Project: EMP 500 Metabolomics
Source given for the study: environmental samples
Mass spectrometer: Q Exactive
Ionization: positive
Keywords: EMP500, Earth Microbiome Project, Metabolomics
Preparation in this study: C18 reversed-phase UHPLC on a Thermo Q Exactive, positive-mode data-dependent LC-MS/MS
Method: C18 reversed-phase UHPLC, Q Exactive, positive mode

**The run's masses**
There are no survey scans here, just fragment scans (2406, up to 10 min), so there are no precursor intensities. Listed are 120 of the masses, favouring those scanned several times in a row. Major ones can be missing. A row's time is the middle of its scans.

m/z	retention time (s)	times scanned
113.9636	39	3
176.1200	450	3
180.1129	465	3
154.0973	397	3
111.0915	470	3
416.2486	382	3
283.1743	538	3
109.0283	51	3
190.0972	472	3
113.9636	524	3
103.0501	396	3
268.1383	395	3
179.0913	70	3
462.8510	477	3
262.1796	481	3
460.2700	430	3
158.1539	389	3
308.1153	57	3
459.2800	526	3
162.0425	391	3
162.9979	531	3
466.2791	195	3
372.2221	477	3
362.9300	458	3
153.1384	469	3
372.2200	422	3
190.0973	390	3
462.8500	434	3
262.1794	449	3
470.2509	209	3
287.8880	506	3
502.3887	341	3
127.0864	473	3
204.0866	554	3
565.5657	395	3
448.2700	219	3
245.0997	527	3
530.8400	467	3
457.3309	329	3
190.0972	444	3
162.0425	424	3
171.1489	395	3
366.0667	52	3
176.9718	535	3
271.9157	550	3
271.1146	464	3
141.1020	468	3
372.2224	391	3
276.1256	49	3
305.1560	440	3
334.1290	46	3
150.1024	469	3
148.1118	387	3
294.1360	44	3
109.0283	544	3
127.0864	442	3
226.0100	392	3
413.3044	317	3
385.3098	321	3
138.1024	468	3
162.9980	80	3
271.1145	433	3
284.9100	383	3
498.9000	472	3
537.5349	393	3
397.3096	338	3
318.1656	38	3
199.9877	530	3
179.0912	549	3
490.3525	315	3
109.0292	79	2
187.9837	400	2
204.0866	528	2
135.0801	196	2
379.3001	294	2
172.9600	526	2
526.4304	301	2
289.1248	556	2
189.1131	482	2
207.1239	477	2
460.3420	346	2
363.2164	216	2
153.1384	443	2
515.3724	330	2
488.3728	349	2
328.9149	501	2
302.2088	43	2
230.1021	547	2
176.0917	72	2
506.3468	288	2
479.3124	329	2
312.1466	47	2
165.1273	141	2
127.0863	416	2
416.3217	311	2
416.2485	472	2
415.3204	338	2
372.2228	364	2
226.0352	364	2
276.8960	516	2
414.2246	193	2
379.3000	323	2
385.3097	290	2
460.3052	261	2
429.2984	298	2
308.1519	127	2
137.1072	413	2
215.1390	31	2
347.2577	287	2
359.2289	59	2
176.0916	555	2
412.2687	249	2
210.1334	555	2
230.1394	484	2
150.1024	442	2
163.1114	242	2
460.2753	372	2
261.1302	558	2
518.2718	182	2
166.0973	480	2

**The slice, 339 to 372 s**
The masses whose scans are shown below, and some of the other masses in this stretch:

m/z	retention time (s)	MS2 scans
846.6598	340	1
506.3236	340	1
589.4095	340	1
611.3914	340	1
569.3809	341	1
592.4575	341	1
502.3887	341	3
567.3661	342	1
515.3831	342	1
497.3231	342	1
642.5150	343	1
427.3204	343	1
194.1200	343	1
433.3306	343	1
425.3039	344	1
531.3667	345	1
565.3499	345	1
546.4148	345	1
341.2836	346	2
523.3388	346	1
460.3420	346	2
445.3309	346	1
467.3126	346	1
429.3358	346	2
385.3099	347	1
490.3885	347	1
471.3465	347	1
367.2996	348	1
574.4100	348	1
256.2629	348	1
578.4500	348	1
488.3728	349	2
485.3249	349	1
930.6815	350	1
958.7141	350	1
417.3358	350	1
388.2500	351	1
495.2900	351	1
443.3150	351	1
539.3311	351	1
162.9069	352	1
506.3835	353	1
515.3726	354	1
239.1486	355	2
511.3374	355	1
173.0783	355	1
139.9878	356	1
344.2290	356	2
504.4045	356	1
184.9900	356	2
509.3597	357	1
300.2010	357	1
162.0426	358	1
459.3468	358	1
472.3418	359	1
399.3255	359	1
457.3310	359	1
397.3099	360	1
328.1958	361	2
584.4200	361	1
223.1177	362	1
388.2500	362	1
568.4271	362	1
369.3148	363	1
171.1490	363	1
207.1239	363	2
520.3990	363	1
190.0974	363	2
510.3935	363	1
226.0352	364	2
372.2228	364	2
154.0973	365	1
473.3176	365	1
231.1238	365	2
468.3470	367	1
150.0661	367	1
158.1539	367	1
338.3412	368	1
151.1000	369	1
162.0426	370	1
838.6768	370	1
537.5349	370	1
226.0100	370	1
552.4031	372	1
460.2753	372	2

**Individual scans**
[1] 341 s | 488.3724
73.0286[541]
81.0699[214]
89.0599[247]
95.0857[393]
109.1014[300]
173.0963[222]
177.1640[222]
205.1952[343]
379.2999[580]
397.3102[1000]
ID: Ion C30H50NO4+, likely [M+NH4]+ of C30H46O4; structure open. Estimated probability 0.98.
Peaks: 73.0286 C3H5O2+; 81.0699 C6H9+; 95.0857 C7H11+; 109.1014 C8H13+; 173.0963 C12H13O+; 177.1640 C13H21+; 205.1952 C15H25+; 379.2999 C27H39O+; 397.3102 C27H41O2+ loss of C3H9NO2

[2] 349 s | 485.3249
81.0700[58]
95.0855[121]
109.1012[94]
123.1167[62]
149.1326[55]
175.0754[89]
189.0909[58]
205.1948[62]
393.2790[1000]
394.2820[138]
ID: The ion is C30H45O5+. Estimated probability 0.99.
Peaks: 81.0700 C6H9+; 95.0855 C7H11+; 109.1012 C8H13+; 123.1167 C9H15+; 149.1326 C11H17+; 175.0754 C11H11O2+; 189.0909 C12H13O2+; 205.1948 C15H25+; 393.2790 C27H37O2+ loss of C3H8O3

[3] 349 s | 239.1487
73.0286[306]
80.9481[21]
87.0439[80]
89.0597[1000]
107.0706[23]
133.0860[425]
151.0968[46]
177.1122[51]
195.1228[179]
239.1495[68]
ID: The ion is C10H23O6+. Estimated probability 1.00. Class: Organooxygen compounds.
Peaks: 73.0286 C3H5O2+; 87.0439 C4H7O2+; 89.0597 C4H9O2+ loss of C6H14O4; 133.0860 C6H13O3+ loss of C4H10O3; 151.0968 C6H15O4+ loss of C4H8O2; 177.1122 C8H17O4+ loss of C2H6O2; 195.1228 C8H19O5+ loss of C2H4O; 239.1495 precursor

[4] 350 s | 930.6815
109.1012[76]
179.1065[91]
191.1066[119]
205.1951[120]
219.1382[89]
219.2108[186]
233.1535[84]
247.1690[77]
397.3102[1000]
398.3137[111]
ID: Ion C58H92NO8+, likely [2M+NH4]+ of C29H44O4; structure open. This ion alone may not settle the call. Estimated probability 0.71.
Peaks: 109.1012 C8H13+; 179.1065 C11H15O2+; 191.1066 C12H15O2+; 205.1951 C15H25+; 219.1382 C14H19O2+; 219.2108 C16H27+; 233.1535 C15H21O2+; 247.1690 C16H23O2+; 397.3102 C27H41O2+

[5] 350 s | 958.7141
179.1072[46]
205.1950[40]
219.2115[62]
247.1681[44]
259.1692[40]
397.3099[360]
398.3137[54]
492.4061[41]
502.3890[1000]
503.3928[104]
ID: Appears at about the same time as scan 1, and the two masses fit one molecule, C30H46O4, as [M+NH4]+ there and [2M+NH4]+ here. That would make the ion C60H96NO8+.
Peaks: 179.1072 C11H15O2+; 219.2115 C16H27+; 247.1681 C16H23O2+; 259.1692 C17H23O2+; 397.3099 C27H41O2+; 492.4061 C30H54NO4+; 502.3890 C31H52NO4+

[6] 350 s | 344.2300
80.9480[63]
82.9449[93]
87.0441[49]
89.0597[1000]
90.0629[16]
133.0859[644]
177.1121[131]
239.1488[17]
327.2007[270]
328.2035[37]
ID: Small ions: 133.0859 C6H13O3+, 89.0597 C4H9O2+. Often a marker: 133.0859 (polyethylene glycol unit), 89.0597 (polyethylene glycol unit); isomers are possible.

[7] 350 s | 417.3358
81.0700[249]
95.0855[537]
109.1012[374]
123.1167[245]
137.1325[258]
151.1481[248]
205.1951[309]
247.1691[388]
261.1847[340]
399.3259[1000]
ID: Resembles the [M+H-H2O]+ spectrum of 24(S)-hydroxycholesterol (CC(C)C(O)CCC(C)C1CCC2C3CC=C4CC(O)CCC4(C)C3CCC12C, m/z 385.3465); the precursor differs by +O2. That gives C27H45O3+. The formula is firmer than the structure.
Peaks: 81.0700 C6H9+; 95.0855 C7H11+; 109.1012 C8H13+; 123.1167 C9H15+; 137.1325 C10H17+; 247.1691 C16H23O2+ loss of C11H22O; 261.1847 C17H25O2+ loss of C10H20O; 399.3259 C27H43O2+ loss of H2O

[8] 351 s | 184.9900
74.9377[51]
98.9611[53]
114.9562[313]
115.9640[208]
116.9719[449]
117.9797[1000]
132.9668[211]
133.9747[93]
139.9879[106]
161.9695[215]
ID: Likely inorganic or metal-containing ion. Estimated probability 0.80.

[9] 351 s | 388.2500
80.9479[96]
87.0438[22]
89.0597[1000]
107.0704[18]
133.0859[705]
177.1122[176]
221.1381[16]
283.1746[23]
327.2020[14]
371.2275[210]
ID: Ranked ion formulas (unconfirmed): C20H38NO4S+, score 0.36. Small ions: 133.0859 C6H13O3+, 89.0597 C4H9O2+. Often a marker: 133.0859 (polyethylene glycol unit), 89.0597 (polyethylene glycol unit); isomers are possible.

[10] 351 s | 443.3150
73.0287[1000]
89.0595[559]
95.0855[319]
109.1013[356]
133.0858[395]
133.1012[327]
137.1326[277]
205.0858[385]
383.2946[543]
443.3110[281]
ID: Ion C28H43O4+, likely [M+H]+ of C28H42O4; structure open. Estimated probability 0.88.
Possible structures for C28H42O4 [M+H]+ (probability): 0.13 COC(=O)CC1CC2C3(C)CCCC(C)(C)C3CCC2(C)C2CC=C(C=O)C(C=O)C12C; 0.05 CC(=O)OC1CC2C3(C)CCCC(C)(C)C3CCC2(C)C2CCC3=C(C(=O)OC3C)C12C (in silico); 0.82 none of these
Peaks: 73.0287 C3H5O2+; 95.0855 C7H11+; 109.1013 C8H13+; 133.1012 C10H13+; 137.1326 C10H17+; 205.0858 C12H13O3+; 383.2946 C26H39O2+ loss of C2H4O2; 443.3110 precursor

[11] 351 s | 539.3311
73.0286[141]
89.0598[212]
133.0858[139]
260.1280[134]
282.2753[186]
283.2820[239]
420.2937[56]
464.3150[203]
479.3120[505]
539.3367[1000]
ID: [M+Na]+ of C31H48O6; best candidate, uncertain: Fusidic acid, CC(=O)OC1CC2(C)C(CC(O)C3C4(C)CCC(O)C(C)C4CCC32C)C1=C(CCC=C(C)C)C(=O)O. A better scan would help confirm this. Estimated probability 0.56.
Possible structures for C31H48O6 [M+Na]+ (probability): 0.56 Fusidic acid, CC(=O)OC1CC2(C)C(CC(O)C3C4(C)CCC(O)C(C)C4CCC32C)C1=C(CCC=C(C)C)C(=O)O; 0.44 none of these
Peaks: 73.0286 C3H5O2+; 464.3150 C27H44O6+•; 479.3120 C29H44NaO4+ loss of C2H4O2; 539.3367 precursor

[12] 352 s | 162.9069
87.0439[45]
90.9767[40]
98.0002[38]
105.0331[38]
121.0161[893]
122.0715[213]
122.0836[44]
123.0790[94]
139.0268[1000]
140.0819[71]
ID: Unassigned.

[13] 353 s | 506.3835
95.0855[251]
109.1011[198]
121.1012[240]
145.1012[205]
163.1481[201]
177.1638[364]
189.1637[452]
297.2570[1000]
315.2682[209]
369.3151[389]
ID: The ion is C30H52NO5+. Estimated probability 0.99.
Peaks: 95.0855 C7H11+; 109.1011 C8H13+; 121.1012 C9H13+; 145.1012 C11H13+; 163.1481 C12H19+; 177.1638 C13H21+; 189.1637 C14H21+; 297.2570 C22H33+; 315.2682 C22H35O+ loss of C8H17NO4; 369.3151 C26H41O+ loss of C4H11NO4

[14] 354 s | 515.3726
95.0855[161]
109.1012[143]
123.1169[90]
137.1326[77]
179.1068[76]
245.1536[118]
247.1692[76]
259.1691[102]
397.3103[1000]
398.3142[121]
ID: The ion is C32H51O5+. Estimated probability 1.00. Class: Prenol lipids.
Peaks: 95.0855 C7H11+; 109.1012 C8H13+; 123.1169 C9H15+; 137.1326 C10H17+; 179.1068 C11H15O2+; 245.1536 C16H21O2+; 247.1692 C16H23O2+; 259.1691 C17H23O2+; 397.3103 C27H41O2+ loss of C5H10O3

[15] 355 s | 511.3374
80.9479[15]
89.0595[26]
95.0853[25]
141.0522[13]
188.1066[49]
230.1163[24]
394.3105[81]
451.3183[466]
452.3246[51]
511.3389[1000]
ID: Ion C30H48NaO5+, likely [M+Na]+ of C30H48O5; structure open. Estimated probability 0.93.
Peaks: 95.0853 C7H11+; 451.3183 C28H44NaO3+ loss of C2H4O2; 511.3389 precursor

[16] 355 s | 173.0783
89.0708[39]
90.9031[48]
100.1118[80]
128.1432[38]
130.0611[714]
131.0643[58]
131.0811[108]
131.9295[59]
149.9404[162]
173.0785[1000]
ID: Ion formula probably C6H14NaO4+. This ion alone may not settle the call.

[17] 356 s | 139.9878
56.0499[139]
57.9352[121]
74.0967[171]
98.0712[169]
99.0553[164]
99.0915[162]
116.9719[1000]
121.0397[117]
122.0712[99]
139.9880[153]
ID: Likely nickel adduct ion: NiC4H6N2+. Estimated probability 0.60.

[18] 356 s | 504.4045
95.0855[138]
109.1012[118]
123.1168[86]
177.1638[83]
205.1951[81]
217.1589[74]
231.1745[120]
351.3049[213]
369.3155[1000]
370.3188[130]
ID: Ion C31H54NO4+, likely [M+NH4]+ of C31H50O4; structure open. Estimated probability 0.98.
Peaks: 95.0855 C7H11+; 109.1012 C8H13+; 123.1168 C9H15+; 177.1638 C13H21+; 205.1951 C15H25+; 217.1589 C15H21O+; 231.1745 C16H23O+; 369.3155 C26H41O+ loss of C5H13NO3

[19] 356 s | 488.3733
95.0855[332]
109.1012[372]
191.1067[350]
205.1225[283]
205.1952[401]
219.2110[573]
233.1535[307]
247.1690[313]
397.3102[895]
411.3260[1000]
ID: The ion is C30H50NO4+. Estimated probability 1.00.
Peaks: 95.0855 C7H11+; 109.1012 C8H13+; 191.1067 C12H15O2+; 205.1225 C13H17O2+; 205.1952 C15H25+; 219.2110 C16H27+; 233.1535 C15H21O2+; 247.1690 C16H23O2+; 397.3102 C27H41O2+ loss of C3H9NO2; 411.3260 C28H43O2+ loss of C2H7NO2

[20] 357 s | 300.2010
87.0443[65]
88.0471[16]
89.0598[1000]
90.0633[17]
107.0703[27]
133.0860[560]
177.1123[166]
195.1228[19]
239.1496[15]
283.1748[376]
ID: Hexaethylene glycol, OCCOCCOCCOCCOCCOCCO; C12H26O7, [M+NH4]+. No standard was run. Estimated probability 0.95. Class: Organooxygen compounds.
Possible structures for C12H26O7 [M+NH4]+ (probability): 0.95 Hexaethylene glycol, OCCOCCOCCOCCOCCOCCO; 0.05 none of these
Peaks: 87.0443 C4H7O2+; 89.0598 C4H9O2+ (piece *CCOCCO); 133.0860 C6H13O3+ (piece *CCOCCOCCO); 283.1748 C12H27O7+ loss of NH3

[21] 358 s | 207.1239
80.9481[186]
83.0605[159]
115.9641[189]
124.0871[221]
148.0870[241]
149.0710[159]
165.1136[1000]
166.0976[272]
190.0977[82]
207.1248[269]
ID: The ion is C10H15N4O+. Estimated probability 0.95.
Peaks: 83.0605 C4H7N2+ loss of C6H8N2O; 124.0871 C6H10N3+ loss of C4H5NO; 148.0870 C8H10N3+ loss of C2H5NO; 149.0710 C8H9N2O+ loss of C2H6N2; 165.1136 C8H13N4+ loss of C2H2O; 166.0976 C8H12N3O+ loss of C2H3N; 190.0977 C10H12N3O+ loss of NH3; 207.1248 precursor

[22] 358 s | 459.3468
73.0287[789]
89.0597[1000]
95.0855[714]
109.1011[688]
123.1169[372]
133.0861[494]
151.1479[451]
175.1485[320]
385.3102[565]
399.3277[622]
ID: The ion is C29H47O4+. Estimated probability 1.00.
Peaks: 73.0287 C3H5O2+; 95.0855 C7H11+; 109.1011 C8H13+; 123.1169 C9H15+; 151.1479 C11H19+; 175.1485 C13H19+; 385.3102 C26H41O2+ loss of C3H6O2

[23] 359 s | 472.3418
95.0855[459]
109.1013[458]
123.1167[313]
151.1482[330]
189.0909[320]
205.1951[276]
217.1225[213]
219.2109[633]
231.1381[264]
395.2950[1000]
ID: The ion is C29H46NO4+. Estimated probability 1.00.
Peaks: 95.0855 C7H11+; 109.1013 C8H13+; 123.1167 C9H15+; 151.1482 C11H19+; 189.0909 C12H13O2+; 205.1951 C15H25+; 217.1225 C14H17O2+; 219.2109 C16H27+; 231.1381 C15H19O2+; 395.2950 C27H39O2+ loss of C2H7NO2

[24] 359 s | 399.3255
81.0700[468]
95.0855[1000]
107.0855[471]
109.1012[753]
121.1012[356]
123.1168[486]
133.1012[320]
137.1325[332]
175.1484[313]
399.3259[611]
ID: The ion is C27H43O2+. May be an in-source fragment. Estimated probability 1.00.
Peaks: 81.0700 C6H9+; 95.0855 C7H11+; 107.0855 C8H11+; 109.1012 C8H13+; 121.1012 C9H13+; 123.1168 C9H15+; 133.1012 C10H13+; 137.1325 C10H17+; 175.1484 C13H19+; 399.3259 precursor

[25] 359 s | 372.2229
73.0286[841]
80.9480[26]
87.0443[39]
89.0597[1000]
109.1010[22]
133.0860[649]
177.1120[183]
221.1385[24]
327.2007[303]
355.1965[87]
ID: Ion C15H34NO9+, likely [M+NH4]+ of C15H30O9; structure open. Estimated probability 0.99. Class: Carboxylic acids and derivatives.
Possible structures for C15H30O9 [M+NH4]+ (probability): 0.22 O=COCCOCCOCCOCCOCCOCCOCCO (in silico); 0.05 O=C(O)CCOCCOCCOCCOCCOCCOCCO; 0.73 none of these
Peaks: 73.0286 C3H5O2+; 89.0597 C4H9O2+; 133.0860 C6H13O3+; 177.1120 C8H17O4+ loss of C7H17NO5; 327.2007 C14H31O8+ loss of CH3NO; 355.1965 C15H31O9+ loss of NH3

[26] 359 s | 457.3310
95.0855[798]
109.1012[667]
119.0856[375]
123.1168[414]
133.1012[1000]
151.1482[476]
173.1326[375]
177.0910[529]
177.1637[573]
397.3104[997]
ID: The ion is C29H45O4+. Estimated probability 1.00. Class: Prenol lipids.
Peaks: 95.0855 C7H11+; 109.1012 C8H13+; 119.0856 C9H11+; 123.1168 C9H15+; 133.1012 C10H13+; 151.1482 C11H19+; 173.1326 C13H17+; 177.0910 C11H13O2+; 177.1637 C13H21+; 397.3104 C27H41O2+ loss of C2H4O2

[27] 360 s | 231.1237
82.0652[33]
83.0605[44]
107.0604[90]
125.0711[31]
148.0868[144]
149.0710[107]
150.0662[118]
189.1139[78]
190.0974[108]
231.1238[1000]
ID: The ion is C12H15N4O+. Estimated probability 1.00.
Peaks: 82.0652 C5H8N+ loss of C7H7N3O; 83.0605 C4H7N2+ loss of C8H8N2O; 107.0604 C6H7N2+ loss of C6H8N2O; 125.0711 C6H9N2O+ loss of C6H6N2; 148.0868 C8H10N3+ loss of C4H5NO; 149.0710 C8H9N2O+ loss of C4H6N2; 150.0662 C7H8N3O+ loss of C5H7N; 189.1139 C10H13N4+ loss of C2H2O; 190.0974 C10H12N3O+ loss of C2H3N; 231.1238 precursor

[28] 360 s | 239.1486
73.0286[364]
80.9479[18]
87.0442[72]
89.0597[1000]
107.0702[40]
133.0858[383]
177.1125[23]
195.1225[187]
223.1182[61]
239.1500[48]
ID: [M+H]+ of C10H22O6, probably pentaethylene glycol, OCCOCCOCCOCCOCCO. Estimated probability 0.88. Class: Organooxygen compounds.
Possible structures for C10H22O6 [M+H]+ (probability): 0.88 pentaethylene glycol, OCCOCCOCCOCCOCCO; 0.12 none of these
Peaks: 73.0286 C3H5O2+; 87.0442 C4H7O2+; 89.0597 C4H9O2+ (piece *CCOCCO); 133.0858 C6H13O3+ (piece *CCOCCOCCO); 195.1225 C8H19O5+ loss of C2H4O; 223.1182 C9H19O6+ loss of CH4; 239.1500 precursor

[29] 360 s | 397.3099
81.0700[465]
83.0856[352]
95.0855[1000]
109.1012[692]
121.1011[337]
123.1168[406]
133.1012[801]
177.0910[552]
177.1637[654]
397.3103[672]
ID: The ion is C27H41O2+. Estimated probability 1.00.
Peaks: 81.0700 C6H9+; 83.0856 C6H11+; 95.0855 C7H11+; 109.1012 C8H13+; 121.1011 C9H13+; 123.1168 C9H15+; 133.1012 C10H13+; 177.0910 C11H13O2+; 177.1637 C13H21+; 397.3103 precursor

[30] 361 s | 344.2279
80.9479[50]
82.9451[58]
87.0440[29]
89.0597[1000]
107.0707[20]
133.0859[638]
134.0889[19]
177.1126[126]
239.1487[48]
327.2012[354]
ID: heptaethylene glycol, OCCOCCOCCOCCOCCOCCOCCO; C14H30O8, [M+NH4]+. No standard was run. Estimated probability 0.96. Class: Organooxygen compounds.
Possible structures for C14H30O8 [M+NH4]+ (probability): 0.96 heptaethylene glycol, OCCOCCOCCOCCOCCOCCOCCO; 0.04 none of these
Peaks: 89.0597 C4H9O2+ (piece *CCOCCO); 133.0859 C6H13O3+ (piece *CCOCCOCCO); 177.1126 C8H17O4+ (piece *CCOCCOCCOCCO); 239.1487 C10H23O6+ (piece *OCCOCCOCCOCCOCCO); 327.2012 C14H31O8+ loss of NH3

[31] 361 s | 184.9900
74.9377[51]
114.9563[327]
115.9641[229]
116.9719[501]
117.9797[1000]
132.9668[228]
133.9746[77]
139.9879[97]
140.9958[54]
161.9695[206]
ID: Likely inorganic or metal-containing ion. Estimated probability 0.80.

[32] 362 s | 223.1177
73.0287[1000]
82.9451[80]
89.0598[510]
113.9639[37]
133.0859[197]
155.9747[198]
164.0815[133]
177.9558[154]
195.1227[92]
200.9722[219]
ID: Ion C9H19O6+, likely [M+H]+ of C9H18O6; structure open. Estimated probability 0.93. Class: Carboxylic acids and derivatives.
Possible structures for C9H18O6 [M+H]+ (probability): 0.62 2-[2-[2-(2-hydroxyethoxy)ethoxy]ethoxy]ethyl formate, O=COCCOCCOCCOCCO; 0.38 none of these
Peaks: 73.0287 C3H5O2+ loss of C6H14O4; 89.0598 C4H9O2+ loss of C5H10O4; 133.0859 C6H13O3+ loss of C3H6O3; 195.1227 C8H19O5+ loss of CO

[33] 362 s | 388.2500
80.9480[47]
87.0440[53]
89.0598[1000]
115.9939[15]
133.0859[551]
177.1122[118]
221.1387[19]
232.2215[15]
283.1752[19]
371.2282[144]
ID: Ranked ion formulas (unconfirmed): C20H38NO4S+, score 0.18. Small ions: 133.0859 C6H13O3+, 89.0598 C4H9O2+, 87.0440 C4H7O2+. Often a marker: 133.0859 (polyethylene glycol unit), 89.0598 (polyethylene glycol unit); isomers are possible.

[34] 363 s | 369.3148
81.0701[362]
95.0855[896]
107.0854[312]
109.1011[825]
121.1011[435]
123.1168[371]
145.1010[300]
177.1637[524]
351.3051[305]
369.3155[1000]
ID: The ion is C26H41O+. Estimated probability 0.99.
Peaks: 81.0701 C6H9+; 95.0855 C7H11+; 107.0854 C8H11+; 109.1011 C8H13+; 121.1011 C9H13+; 123.1168 C9H15+; 145.1010 C11H13+; 177.1637 C13H21+ loss of C13H20O; 351.3051 C26H39+ loss of H2O; 369.3155 precursor

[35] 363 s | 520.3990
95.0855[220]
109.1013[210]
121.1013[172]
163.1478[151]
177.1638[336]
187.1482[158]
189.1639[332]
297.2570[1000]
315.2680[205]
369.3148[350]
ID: The ion is C31H54NO5+. Estimated probability 0.97.
Peaks: 95.0855 C7H11+; 109.1013 C8H13+; 121.1013 C9H13+; 163.1478 C12H19+; 177.1638 C13H21+; 187.1482 C14H19+; 189.1639 C14H21+; 297.2570 C22H33+; 315.2680 C22H35O+; 369.3148 C26H41O+ loss of C5H13NO4

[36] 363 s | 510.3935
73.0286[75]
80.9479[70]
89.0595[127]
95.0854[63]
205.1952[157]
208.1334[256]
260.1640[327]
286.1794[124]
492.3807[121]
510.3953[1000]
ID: Ion formula probably C33H52NO3+. Estimated probability 0.60.
Peaks: 73.0286 C3H5O2+; 95.0854 C7H11+; 205.1952 C15H25+; 208.1334 C12H18NO2+; 260.1640 C16H22NO2+; 286.1794 C18H24NO2+; 510.3953 precursor

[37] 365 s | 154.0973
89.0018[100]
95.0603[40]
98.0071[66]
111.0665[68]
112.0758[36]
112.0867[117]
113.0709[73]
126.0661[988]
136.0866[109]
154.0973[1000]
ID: Ion C7H12N3O+, likely [M+H]+ of C7H11N3O; structure open. Estimated probability 0.84.
Possible structures for C7H11N3O [M+H]+ (probability): 0.23 N-Acetylhistamine, CC(=O)NCCc1c[nH]cn1; 0.77 none of these
Peaks: 95.0603 C5H7N2+ loss of C2H5NO; 112.0867 C5H10N3+ loss of C2H2O; 113.0709 C5H9N2O+ loss of C2H3N; 126.0661 C5H8N3O+ loss of C2H4; 136.0866 C7H10N3+ loss of H2O; 154.0973 precursor

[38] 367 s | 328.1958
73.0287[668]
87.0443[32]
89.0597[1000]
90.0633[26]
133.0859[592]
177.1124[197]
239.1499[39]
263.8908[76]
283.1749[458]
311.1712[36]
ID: [M+NH4]+ of C13H26O8, probably O=COCCOCCOCCOCCOCCOCCO. Estimated probability 0.75. Class: Carboxylic acids and derivatives.
Possible structures for C13H26O8 [M+NH4]+ (probability): 0.75 O=COCCOCCOCCOCCOCCOCCO; 0.25 none of these
Peaks: 73.0287 C3H5O2+; 89.0597 C4H9O2+ (piece *CCOCCO); 133.0859 C6H13O3+ (piece *CCOCCOCCO); 177.1124 C8H17O4+ (piece *CCOCCOCCOCCO); 283.1749 C12H27O7+ loss of CH3NO

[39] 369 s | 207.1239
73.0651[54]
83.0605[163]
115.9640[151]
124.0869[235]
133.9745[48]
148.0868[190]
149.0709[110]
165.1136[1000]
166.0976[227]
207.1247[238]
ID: The ion is C10H15N4O+. Estimated probability 0.95.
Peaks: 73.0651 C4H9O+ loss of C6H6N4; 83.0605 C4H7N2+ loss of C6H8N2O; 124.0869 C6H10N3+ loss of C4H5NO; 148.0868 C8H10N3+ loss of C2H5NO; 149.0709 C8H9N2O+ loss of C2H6N2; 165.1136 C8H13N4+ loss of C2H2O; 166.0976 C8H12N3O+ loss of C2H3N; 207.1247 precursor

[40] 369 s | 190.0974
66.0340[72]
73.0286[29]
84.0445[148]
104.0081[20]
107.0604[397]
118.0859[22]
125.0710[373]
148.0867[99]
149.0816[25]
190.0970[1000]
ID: The ion is C10H12N3O+. Estimated probability 0.99.
Peaks: 66.0340 C4H4N+ loss of C6H8N2O; 84.0445 C4H6NO+ loss of C6H6N2; 107.0604 C6H7N2+ loss of C4H5NO; 125.0710 C6H9N2O+ loss of C4H3N; 148.0867 C8H10N3+ loss of C2H2O; 190.0970 precursor

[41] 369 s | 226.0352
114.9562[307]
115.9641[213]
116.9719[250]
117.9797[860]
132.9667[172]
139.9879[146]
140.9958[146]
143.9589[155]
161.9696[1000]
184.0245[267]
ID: Likely inorganic or metal-containing ion. Estimated probability 0.80.

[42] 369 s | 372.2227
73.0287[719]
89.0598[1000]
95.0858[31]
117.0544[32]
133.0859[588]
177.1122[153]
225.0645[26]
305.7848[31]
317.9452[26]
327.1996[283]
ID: Ion C15H34NO9+, likely [M+NH4]+ of C15H30O9; structure open. Estimated probability 0.99. Class: Carboxylic acids and derivatives.
Possible structures for C15H30O9 [M+NH4]+ (probability): 0.22 O=COCCOCCOCCOCCOCCOCCOCCO (in silico); 0.05 O=C(O)CCOCCOCCOCCOCCOCCOCCO; 0.73 none of these
Peaks: 73.0287 C3H5O2+; 89.0598 C4H9O2+; 133.0859 C6H13O3+; 177.1122 C8H17O4+ loss of C7H17NO5

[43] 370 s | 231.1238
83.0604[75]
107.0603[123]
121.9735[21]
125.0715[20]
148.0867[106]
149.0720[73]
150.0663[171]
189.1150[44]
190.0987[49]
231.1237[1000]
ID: Ion C12H15N4O+, likely [M+H]+ of C12H14N4O; structure open. Estimated probability 0.95.
Possible structures for C12H14N4O [M+H]+ (probability): 0.06 Cc1cc(-n2c(C)nc(C)cc2=O)nc(C)n1 (in silico); 0.04 Cc1cc(N2N=C(C3CC3)CC2=O)nc(C)n1; 0.90 none of these
Peaks: 83.0604 C4H7N2+ loss of C8H8N2O; 107.0603 C6H7N2+ loss of C6H8N2O; 125.0715 C6H9N2O+ loss of C6H6N2; 148.0867 C8H10N3+ loss of C4H5NO; 150.0663 C7H8N3O+ loss of C5H7N; 231.1237 precursor

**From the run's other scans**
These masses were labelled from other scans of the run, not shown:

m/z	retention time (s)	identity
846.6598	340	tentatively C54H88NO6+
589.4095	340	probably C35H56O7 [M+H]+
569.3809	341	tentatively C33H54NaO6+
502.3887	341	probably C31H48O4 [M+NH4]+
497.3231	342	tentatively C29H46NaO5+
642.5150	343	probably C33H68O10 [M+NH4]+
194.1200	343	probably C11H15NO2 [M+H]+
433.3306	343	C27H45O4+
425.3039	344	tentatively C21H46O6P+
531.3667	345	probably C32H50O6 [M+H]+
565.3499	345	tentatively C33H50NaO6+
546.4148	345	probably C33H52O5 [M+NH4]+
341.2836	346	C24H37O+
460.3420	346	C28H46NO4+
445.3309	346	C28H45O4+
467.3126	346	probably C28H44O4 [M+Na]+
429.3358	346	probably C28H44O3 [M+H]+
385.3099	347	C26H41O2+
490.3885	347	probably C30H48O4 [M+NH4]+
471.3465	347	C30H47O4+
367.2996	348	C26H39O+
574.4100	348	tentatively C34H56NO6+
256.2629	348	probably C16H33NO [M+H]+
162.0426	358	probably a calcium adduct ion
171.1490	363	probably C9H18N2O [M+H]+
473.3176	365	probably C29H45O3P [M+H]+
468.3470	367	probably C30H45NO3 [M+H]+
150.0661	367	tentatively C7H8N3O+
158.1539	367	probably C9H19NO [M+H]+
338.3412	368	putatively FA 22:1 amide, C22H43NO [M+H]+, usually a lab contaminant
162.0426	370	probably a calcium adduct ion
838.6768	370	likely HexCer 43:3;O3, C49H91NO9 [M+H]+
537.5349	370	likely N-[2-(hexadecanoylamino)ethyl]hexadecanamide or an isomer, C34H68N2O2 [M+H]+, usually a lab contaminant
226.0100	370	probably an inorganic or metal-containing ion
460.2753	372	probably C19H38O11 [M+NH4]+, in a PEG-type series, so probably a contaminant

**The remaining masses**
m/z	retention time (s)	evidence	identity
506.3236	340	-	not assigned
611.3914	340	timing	probably [M+Na]+ of the molecule that gives 589.4095 (C35H56O7)
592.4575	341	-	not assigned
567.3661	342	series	likely a PEG-type polymer or detergent, one of a series with steps of C2H4O
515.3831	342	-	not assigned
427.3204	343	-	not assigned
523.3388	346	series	likely a PEG-type polymer or detergent, one of a series with steps of C2H4O
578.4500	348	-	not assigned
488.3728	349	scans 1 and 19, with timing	probably [M+NH4]+ of the molecule that gives 958.7141 (C30H46O4)
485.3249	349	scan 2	C30H45O5+
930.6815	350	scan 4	probably C29H44O4 [2M+NH4]+
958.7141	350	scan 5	probably C30H46O4 [2M+NH4]+
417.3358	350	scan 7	C27H45O3+
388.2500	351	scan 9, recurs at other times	not assigned (perhaps background, or a peak's tail)
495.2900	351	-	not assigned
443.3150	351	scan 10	probably C28H42O4 [M+H]+
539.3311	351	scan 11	tentatively Fusidic acid, C31H48O6 [M+Na]+
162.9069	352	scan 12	not assigned
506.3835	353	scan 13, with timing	probably [M+NH4]+ of the molecule that gives 511.3374 (C30H48O5)
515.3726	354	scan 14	C32H51O5+
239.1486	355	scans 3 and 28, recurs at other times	likely pentaethylene glycol, C10H22O6 [M+H]+, usually a lab contaminant (perhaps background, or a peak's tail)
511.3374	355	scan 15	probably C30H48O5 [M+Na]+
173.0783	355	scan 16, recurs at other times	tentatively C6H14NaO4+ (perhaps background, or a peak's tail)
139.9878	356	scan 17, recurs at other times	probably a nickel adduct ion (perhaps background, or a peak's tail)
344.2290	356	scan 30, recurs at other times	heptaethylene glycol, C14H30O8 [M+NH4]+, usually a lab contaminant (perhaps background, or a peak's tail)
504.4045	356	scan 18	probably C31H50O4 [M+NH4]+
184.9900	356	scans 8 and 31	probably an inorganic or metal-containing ion
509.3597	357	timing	probably [M+Na]+ of the molecule that gives 504.4045 (C31H50O4)
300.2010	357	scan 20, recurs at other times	Hexaethylene glycol, C12H26O7 [M+NH4]+, usually a lab contaminant (perhaps background, or a peak's tail)
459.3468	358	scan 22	C29H47O4+
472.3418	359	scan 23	C29H46NO4+
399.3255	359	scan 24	C27H43O2+
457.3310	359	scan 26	C29H45O4+
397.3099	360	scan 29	C27H41O2+
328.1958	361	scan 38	likely O=COCCOCCOCCOCCOCCOCCO, C13H26O8 [M+NH4]+, usually a lab contaminant
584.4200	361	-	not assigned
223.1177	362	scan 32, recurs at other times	probably C9H18O6 [M+H]+ (perhaps background, or a peak's tail)
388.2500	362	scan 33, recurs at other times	not assigned (perhaps background, or a peak's tail)
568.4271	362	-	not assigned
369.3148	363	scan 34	C26H41O+
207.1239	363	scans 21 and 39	C10H15N4O+
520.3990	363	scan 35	C31H54NO5+
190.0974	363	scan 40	C10H12N3O+
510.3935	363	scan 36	tentatively C33H52NO3+
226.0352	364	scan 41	probably an inorganic or metal-containing ion
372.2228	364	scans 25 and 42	probably C15H30O9 [M+NH4]+, in a PEG-type series, so probably a contaminant
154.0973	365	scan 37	probably C7H11N3O [M+H]+
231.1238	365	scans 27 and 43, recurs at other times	probably C12H14N4O [M+H]+ (perhaps background, or a peak's tail)
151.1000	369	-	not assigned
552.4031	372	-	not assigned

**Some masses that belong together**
- At 340 s, 2 masses probably come from one molecule, C35H56O7: 589.4095 [M+H]+ and 611.3914 [M+Na]+.
- At 350 s, 2 masses probably come from one molecule, C30H46O4: 958.7141 [2M+NH4]+ and 488.3728 [M+NH4]+.
- At 355 s, 2 masses probably come from one molecule, C30H48O5: 511.3374 [M+Na]+ and 506.3835 [M+NH4]+.
- At 356 s, 2 masses probably come from one molecule, C31H50O4: 504.4045 [M+NH4]+ and 509.3597 [M+Na]+.